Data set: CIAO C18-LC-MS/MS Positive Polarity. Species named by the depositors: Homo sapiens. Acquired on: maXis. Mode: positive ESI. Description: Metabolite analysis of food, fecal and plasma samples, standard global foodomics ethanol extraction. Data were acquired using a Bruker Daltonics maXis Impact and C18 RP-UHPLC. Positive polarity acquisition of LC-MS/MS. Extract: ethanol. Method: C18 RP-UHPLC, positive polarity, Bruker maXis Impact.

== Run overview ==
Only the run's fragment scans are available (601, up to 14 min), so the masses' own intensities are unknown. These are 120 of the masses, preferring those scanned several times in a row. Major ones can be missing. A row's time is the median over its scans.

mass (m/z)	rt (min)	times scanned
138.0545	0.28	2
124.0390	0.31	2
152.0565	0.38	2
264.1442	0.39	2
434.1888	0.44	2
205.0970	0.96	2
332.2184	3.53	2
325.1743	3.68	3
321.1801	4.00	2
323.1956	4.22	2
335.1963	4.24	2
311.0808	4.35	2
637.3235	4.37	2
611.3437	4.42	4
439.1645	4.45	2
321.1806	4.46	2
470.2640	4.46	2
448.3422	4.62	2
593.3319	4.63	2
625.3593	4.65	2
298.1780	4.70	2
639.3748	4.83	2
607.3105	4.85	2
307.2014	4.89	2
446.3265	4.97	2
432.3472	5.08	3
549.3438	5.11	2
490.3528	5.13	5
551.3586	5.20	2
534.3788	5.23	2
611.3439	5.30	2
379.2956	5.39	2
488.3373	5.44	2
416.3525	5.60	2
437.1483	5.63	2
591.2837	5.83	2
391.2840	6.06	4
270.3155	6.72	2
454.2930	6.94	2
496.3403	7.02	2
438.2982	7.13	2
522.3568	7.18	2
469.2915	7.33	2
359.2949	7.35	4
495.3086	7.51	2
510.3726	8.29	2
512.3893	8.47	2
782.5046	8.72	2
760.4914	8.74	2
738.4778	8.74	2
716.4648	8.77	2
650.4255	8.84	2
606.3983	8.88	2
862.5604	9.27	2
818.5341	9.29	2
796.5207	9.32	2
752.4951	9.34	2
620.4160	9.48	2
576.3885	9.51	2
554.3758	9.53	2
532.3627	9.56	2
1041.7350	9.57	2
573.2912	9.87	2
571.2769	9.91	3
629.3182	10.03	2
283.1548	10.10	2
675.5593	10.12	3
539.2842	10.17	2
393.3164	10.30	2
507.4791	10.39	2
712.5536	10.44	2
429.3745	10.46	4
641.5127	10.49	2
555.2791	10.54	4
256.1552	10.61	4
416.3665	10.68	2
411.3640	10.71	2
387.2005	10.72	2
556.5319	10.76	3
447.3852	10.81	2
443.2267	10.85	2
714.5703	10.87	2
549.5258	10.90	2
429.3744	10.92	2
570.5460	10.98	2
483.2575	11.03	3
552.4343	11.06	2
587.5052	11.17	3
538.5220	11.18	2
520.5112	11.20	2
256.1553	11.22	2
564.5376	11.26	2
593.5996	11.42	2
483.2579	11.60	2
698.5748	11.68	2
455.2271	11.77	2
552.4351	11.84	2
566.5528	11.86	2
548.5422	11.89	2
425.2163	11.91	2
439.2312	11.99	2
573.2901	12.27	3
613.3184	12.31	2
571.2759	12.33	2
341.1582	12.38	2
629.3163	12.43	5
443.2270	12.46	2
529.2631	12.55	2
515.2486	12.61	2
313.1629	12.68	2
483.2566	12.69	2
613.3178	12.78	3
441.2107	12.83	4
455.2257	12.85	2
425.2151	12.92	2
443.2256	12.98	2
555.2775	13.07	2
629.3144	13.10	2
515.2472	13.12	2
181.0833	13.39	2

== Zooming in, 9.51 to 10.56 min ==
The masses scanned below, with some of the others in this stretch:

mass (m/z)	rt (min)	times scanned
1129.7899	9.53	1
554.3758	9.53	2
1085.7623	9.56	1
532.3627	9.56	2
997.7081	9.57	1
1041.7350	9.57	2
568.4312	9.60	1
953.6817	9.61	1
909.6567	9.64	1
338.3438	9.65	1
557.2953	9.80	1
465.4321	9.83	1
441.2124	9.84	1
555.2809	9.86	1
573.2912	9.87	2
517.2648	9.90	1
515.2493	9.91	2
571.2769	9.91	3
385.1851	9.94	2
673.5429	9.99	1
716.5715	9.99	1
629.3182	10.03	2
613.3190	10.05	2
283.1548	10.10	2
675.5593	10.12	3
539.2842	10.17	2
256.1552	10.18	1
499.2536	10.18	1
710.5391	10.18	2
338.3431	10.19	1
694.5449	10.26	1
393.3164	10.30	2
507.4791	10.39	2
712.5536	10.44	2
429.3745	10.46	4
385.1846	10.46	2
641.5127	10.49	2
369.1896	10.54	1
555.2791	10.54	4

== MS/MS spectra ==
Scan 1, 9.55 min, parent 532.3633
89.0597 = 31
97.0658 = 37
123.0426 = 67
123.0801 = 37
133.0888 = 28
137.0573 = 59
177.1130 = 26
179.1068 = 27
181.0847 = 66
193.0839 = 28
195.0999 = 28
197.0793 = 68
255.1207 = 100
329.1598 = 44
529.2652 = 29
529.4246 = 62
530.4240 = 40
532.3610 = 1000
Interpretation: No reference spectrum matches. No formula scored well. Low-mass fragments fit 89.0597 C4H9O2+. Often a marker: 89.0597 (polyethylene glycol unit); isomers are possible.

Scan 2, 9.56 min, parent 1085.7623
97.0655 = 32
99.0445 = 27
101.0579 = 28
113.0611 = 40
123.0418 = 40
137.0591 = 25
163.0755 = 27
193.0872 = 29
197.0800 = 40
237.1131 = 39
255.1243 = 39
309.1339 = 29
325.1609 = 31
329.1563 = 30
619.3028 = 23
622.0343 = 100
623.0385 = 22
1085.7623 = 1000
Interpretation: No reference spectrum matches. No formula scored well. Low-mass fragments fit 99.0445 C5H7O2+, 97.0655 C6H9O+.

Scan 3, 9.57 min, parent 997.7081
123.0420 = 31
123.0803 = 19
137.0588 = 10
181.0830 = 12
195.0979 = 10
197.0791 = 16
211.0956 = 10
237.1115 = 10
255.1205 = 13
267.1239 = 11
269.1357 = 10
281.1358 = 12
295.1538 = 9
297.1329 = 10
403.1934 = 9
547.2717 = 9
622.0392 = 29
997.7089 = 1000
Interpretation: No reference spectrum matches. No formula scored well.

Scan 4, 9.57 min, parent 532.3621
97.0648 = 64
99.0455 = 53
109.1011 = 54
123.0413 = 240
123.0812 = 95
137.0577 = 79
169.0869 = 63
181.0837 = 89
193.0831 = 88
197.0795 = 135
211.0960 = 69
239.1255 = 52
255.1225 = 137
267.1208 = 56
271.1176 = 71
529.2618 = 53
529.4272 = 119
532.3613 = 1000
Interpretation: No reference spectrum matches. No formula scored well. Low-mass fragments fit 109.1011 C8H13+, 97.0648 C6H9O+.

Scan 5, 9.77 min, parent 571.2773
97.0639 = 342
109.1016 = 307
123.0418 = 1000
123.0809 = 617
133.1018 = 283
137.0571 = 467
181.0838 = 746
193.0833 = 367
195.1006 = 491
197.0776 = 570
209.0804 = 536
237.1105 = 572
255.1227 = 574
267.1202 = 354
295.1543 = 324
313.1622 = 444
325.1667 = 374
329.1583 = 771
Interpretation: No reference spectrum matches. No formula scored well. Low-mass fragments fit 109.1016 C8H13+.

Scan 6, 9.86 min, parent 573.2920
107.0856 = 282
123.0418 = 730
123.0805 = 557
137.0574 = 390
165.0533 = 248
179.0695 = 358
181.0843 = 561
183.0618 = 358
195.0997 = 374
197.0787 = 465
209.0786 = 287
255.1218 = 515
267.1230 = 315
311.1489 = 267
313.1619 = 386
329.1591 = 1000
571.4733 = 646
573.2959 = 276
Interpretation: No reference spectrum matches. No formula scored well. Low-mass fragments fit 107.0856 C8H11+.

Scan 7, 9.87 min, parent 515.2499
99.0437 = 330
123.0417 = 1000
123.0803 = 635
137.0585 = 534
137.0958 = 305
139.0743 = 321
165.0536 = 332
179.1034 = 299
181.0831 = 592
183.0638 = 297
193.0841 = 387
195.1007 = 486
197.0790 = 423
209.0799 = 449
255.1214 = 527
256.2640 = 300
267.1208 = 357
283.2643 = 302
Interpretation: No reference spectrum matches. No formula scored well. Low-mass fragments fit 137.0958 C9H13O+.

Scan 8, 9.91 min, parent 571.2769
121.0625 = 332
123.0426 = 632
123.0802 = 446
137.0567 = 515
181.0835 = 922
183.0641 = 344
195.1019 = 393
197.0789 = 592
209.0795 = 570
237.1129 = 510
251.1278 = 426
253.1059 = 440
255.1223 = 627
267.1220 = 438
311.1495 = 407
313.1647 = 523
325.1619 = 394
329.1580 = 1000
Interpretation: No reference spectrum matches. No formula scored well.

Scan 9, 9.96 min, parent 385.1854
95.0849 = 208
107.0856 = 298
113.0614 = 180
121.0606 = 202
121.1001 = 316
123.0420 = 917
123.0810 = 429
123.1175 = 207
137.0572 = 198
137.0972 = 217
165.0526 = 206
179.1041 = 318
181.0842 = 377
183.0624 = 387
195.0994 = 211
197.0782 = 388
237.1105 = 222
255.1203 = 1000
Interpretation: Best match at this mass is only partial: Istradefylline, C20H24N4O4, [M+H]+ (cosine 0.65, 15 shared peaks). No formula scored well. Low-mass fragments fit 121.1001 C9H13+, 107.0856 C8H11+, 95.0849 C7H11+.

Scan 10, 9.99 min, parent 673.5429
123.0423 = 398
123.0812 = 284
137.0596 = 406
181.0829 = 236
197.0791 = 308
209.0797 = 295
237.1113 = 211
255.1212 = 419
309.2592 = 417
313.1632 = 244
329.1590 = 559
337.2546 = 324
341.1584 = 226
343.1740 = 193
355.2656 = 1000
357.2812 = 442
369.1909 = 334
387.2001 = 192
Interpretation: Tentative composition C42H73O6+. Another ion of the same compound would help confirm this.

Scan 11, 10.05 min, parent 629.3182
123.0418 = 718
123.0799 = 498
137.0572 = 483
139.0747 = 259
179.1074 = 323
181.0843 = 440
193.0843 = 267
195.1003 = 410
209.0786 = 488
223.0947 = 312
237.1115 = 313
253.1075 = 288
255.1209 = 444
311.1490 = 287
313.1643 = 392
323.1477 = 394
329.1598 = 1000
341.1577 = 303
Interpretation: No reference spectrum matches. No formula scored well.

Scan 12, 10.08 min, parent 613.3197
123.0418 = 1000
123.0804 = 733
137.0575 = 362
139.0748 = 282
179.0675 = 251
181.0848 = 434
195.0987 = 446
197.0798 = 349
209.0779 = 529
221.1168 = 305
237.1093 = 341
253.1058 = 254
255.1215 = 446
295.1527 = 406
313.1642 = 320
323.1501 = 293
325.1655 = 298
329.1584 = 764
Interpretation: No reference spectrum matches. No formula scored well.

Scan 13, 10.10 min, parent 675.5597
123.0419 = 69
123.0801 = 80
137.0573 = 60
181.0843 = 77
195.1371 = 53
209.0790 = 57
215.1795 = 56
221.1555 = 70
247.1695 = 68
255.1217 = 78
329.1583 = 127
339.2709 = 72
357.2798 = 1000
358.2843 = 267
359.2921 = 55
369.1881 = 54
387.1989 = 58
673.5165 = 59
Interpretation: Tentative composition C42H75O6+. This scan alone may not settle the call. Estimated probability 0.72.
Fragment ions: m/z 359.2921 C24H39O2+ | m/z 357.2798 C24H37O2+ | m/z 247.1695 C16H23O2+ | m/z 215.1795 C16H23+ | m/z 195.1371 C12H19O2+

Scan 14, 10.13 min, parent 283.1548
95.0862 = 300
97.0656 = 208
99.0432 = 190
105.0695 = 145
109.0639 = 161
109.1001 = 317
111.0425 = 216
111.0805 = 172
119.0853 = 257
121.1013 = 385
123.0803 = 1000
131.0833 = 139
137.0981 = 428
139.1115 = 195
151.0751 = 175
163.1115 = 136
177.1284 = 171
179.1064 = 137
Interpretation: Likely artemisinin, CC1CCC2C(C)C(=O)OC3OC4(C)CCC1C32OO4 (C15H22O5, [M+H]+). Estimated probability 0.72.
Fragment ions: m/z 179.1064 C11H15O2+ | m/z 163.1115 C11H15O+ | m/z 151.0751 C9H11O2+ | m/z 139.1115 C9H15O+ | m/z 121.1013 C9H13+ | m/z 119.0853 C9H11+ | m/z 111.0805 C7H11O+ | m/z 109.1001 C8H13+ | m/z 109.0639 C7H9O+ | m/z 105.0695 C8H9+ | m/z 99.0432 C5H7O2+ | m/z 95.0862 C7H11+
Possible structures for C15H22O5 [M+H]+ (probability): artemisinin, CC1CCC2C(C)C(=O)OC3OC4(C)CCC1C32OO4, p=0.72 | CC1CCC2CC(=O)OC3(C)OC4(C)CCC1C23OO4, p=0.05 | CC1CCC23OOC(C)(O2)C2OC3(C1)C(C)C(=O)C2C, p=0.04 | CC1COC2OC3(C)CCC4C(C)C(=O)CC1C24OO3, p=0.03 | other, p=0.16

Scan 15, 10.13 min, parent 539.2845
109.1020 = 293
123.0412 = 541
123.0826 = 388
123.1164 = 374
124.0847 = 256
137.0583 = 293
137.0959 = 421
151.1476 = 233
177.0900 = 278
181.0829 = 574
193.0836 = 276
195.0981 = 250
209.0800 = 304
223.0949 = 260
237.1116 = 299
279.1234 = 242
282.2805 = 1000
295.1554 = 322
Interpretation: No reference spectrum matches. No formula scored well. Low-mass fragments fit 151.1476 C11H19+, 137.0959 C9H13O+, 123.1164 C9H15+.

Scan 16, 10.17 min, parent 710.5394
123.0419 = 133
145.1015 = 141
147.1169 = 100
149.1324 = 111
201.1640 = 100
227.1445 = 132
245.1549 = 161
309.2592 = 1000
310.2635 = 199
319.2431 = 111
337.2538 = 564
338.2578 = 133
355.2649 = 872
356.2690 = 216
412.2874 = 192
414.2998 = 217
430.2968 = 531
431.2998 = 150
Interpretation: Tentative composition C44H72NO6+. This scan alone may not settle the call.

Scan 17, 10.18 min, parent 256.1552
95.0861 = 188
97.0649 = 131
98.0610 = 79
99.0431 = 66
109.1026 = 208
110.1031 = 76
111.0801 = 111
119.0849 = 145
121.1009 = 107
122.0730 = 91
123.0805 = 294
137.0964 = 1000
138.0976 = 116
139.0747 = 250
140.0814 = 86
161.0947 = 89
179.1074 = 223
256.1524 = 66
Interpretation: Composition C13H22NO4+; not identified further. Estimated probability 0.97.
Fragment ions: m/z 256.1524 C13H22NO4+ (precursor) | m/z 161.0947 C11H13O+ | m/z 139.0747 C8H11O2+ | m/z 137.0964 C9H13O+ | m/z 121.1009 C9H13+ | m/z 119.0849 C9H11+ | m/z 111.0801 C7H11O+ | m/z 99.0431 C5H7O2+ | m/z 97.0649 C6H9O+ | m/z 95.0861 C7H11+

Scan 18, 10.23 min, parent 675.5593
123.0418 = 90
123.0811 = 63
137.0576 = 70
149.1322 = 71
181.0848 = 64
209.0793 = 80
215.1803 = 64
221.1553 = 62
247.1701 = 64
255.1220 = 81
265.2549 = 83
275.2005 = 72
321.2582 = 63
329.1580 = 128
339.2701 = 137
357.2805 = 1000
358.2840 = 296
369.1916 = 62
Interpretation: Tentative composition C42H75O6+. This scan alone may not settle the call.

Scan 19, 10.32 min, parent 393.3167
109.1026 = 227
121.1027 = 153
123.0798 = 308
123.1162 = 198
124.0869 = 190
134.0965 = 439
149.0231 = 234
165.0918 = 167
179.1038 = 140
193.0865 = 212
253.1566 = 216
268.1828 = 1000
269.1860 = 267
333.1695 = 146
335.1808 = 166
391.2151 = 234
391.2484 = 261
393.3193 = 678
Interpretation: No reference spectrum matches. No formula scored well. Low-mass fragments fit 134.0965 C9H12N+, 123.1162 C9H15+.

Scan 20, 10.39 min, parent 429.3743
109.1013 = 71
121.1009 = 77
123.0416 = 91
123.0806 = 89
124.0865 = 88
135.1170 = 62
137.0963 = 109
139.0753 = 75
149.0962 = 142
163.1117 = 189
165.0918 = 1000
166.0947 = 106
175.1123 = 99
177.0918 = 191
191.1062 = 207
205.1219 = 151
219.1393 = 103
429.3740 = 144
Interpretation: Tentative composition C29H49O2+.

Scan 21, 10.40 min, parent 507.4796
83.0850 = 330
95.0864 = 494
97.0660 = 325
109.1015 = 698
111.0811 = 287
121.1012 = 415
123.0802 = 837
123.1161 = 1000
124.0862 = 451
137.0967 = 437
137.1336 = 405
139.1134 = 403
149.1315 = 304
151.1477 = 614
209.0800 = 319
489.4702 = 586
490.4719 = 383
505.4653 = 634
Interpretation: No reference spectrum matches. Tentative formulas, best first: C33H63O3+, score 0.75. Top candidate: [M+H]+ of C33H62O3. If C33H63O3+: peaks explained: 151.1477 C11H19+, 149.1315 C11H17+, 137.0967 C9H13O+, 123.1161 C9H15+, 121.1012 C9H13+, 111.0811 C7H11O+, 109.1015 C8H13+, 83.0850 C6H11+.

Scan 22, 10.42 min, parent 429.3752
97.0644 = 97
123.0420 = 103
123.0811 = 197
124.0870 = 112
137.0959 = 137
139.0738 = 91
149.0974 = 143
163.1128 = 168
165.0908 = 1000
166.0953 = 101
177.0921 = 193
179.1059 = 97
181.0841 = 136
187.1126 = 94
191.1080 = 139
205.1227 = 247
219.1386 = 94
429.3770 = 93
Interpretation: Tentative composition C29H49O2+. This scan alone may not settle the call. Estimated probability 0.56.
Fragment ions: m/z 219.1386 C14H19O2+ | m/z 205.1227 C13H17O2+ | m/z 179.1059 C11H15O2+ | m/z 165.0908 C10H13O2+ | m/z 137.0959 C9H13O+ | m/z 97.0644 C6H9O+

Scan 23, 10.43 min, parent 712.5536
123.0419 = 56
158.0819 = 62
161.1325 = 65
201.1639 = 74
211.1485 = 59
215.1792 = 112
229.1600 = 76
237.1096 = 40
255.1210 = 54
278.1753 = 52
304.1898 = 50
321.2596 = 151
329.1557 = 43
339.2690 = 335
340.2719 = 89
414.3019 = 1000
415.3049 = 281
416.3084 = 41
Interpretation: Composition C44H74NO6+; not identified further. This scan alone may not settle the call.

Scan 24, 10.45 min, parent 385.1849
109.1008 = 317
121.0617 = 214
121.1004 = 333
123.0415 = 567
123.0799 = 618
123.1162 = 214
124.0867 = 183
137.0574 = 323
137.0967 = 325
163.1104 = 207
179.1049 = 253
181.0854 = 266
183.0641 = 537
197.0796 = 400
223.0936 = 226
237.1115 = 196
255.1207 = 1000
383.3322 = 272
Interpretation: Tentative composition C17H30NaO8+. Another ion of the same compound would help confirm this. Estimated probability 0.52.
Fragment ions: m/z 223.0936 C10H16NaO4+ | m/z 183.0641 C9H11O4+ | m/z 163.1104 C11H15O+ | m/z 137.0967 C9H13O+ | m/z 123.1162 C9H15+ | m/z 121.1004 C9H13+ | m/z 121.0617 C6H10NaO+ | m/z 109.1008 C8H13+

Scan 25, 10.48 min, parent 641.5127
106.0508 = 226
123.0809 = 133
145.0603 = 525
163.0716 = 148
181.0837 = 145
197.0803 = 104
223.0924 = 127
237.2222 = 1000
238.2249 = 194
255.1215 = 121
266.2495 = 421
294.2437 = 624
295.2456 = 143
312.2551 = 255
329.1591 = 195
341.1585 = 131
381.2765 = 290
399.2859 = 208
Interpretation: Composition C36H69N2O7+; not identified further.

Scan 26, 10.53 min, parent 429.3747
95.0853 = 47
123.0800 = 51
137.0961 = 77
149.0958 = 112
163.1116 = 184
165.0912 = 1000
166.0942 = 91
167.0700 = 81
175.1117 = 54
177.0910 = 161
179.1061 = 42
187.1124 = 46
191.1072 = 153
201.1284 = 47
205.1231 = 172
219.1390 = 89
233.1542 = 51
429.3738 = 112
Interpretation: Composition C29H49O2+; not identified further. Estimated probability 0.99. Likely class: Prenol lipids.
Fragment ions: m/z 429.3738 C29H49O2+ (precursor) | m/z 233.1542 C15H21O2+ | m/z 191.1072 C12H15O2+ | m/z 179.1061 C11H15O2+ | m/z 177.0910 C11H13O2+ | m/z 175.1117 C12H15O+ | m/z 165.0912 C10H13O2+ | m/z 163.1116 C11H15O+ | m/z 149.0958 C10H13O+ | m/z 137.0961 C9H13O+ | m/z 95.0853 C7H11+
Possible structures (probability): Cc1c(C)c2c(c(C)c1O)C=CC(C)(CCCC(C)CCCC(C)CCCC(C)C)O2 as [M+H]+, p=0.12 | Tocopherylquinone, CC1=C(C)C(=O)C(CCC(C)(O)CCCC(C)CCCC(C)CCCC(C)C)=C(C)C1=O as [M+H-H2O]+, p=0.09 | Cc1c(C)c2c(c(C)c1O)CCC(C)(CCCC(C)CCCC(C)CCCC(C)(C)O)O2 as [M+H-H2O]+, p=0.04 | 13-hydroxy-alpha-tocopherol, Cc1c(C)c2c(c(C)c1O)CCC(C)(CCCC(C)CCCC(C)CCCC(C)CO)O2 as [M+H-H2O]+, p=0.03 | other, p=0.72

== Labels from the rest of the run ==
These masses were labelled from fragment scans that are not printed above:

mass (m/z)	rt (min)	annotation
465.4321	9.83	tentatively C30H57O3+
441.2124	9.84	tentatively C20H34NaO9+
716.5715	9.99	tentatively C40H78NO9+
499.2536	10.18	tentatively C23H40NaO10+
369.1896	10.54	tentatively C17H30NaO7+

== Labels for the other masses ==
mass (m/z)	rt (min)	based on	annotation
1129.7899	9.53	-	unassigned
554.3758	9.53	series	likely a PEG-type polymer or detergent, one of a series with steps of C2H4O
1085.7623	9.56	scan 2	unassigned
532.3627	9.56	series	likely a PEG-type polymer or detergent, one of a series with steps of C2H4O
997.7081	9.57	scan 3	unassigned
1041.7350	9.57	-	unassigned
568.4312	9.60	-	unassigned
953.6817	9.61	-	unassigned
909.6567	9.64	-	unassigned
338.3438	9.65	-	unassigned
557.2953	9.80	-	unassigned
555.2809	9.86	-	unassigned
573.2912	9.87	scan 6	unassigned
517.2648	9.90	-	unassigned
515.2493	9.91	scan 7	unassigned
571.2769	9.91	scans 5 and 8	unassigned
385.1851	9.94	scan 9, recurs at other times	unassigned (perhaps background, or a peak's tail)
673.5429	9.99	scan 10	tentatively C42H73O6+
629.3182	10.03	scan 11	unassigned
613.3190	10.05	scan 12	unassigned
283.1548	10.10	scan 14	likely artemisinin, C15H22O5 [M+H]+
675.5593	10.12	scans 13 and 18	tentatively C42H75O6+
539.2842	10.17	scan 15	unassigned
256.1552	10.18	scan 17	C13H22NO4+
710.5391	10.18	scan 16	tentatively C44H72NO6+
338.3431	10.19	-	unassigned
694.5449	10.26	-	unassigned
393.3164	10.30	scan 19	unassigned
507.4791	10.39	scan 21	unassigned
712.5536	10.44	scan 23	probably C44H74NO6+
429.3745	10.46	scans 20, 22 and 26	tentatively C29H49O2+
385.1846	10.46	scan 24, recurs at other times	tentatively C17H30NaO8+ (perhaps background, or a peak's tail)
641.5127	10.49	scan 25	probably C36H69N2O7+
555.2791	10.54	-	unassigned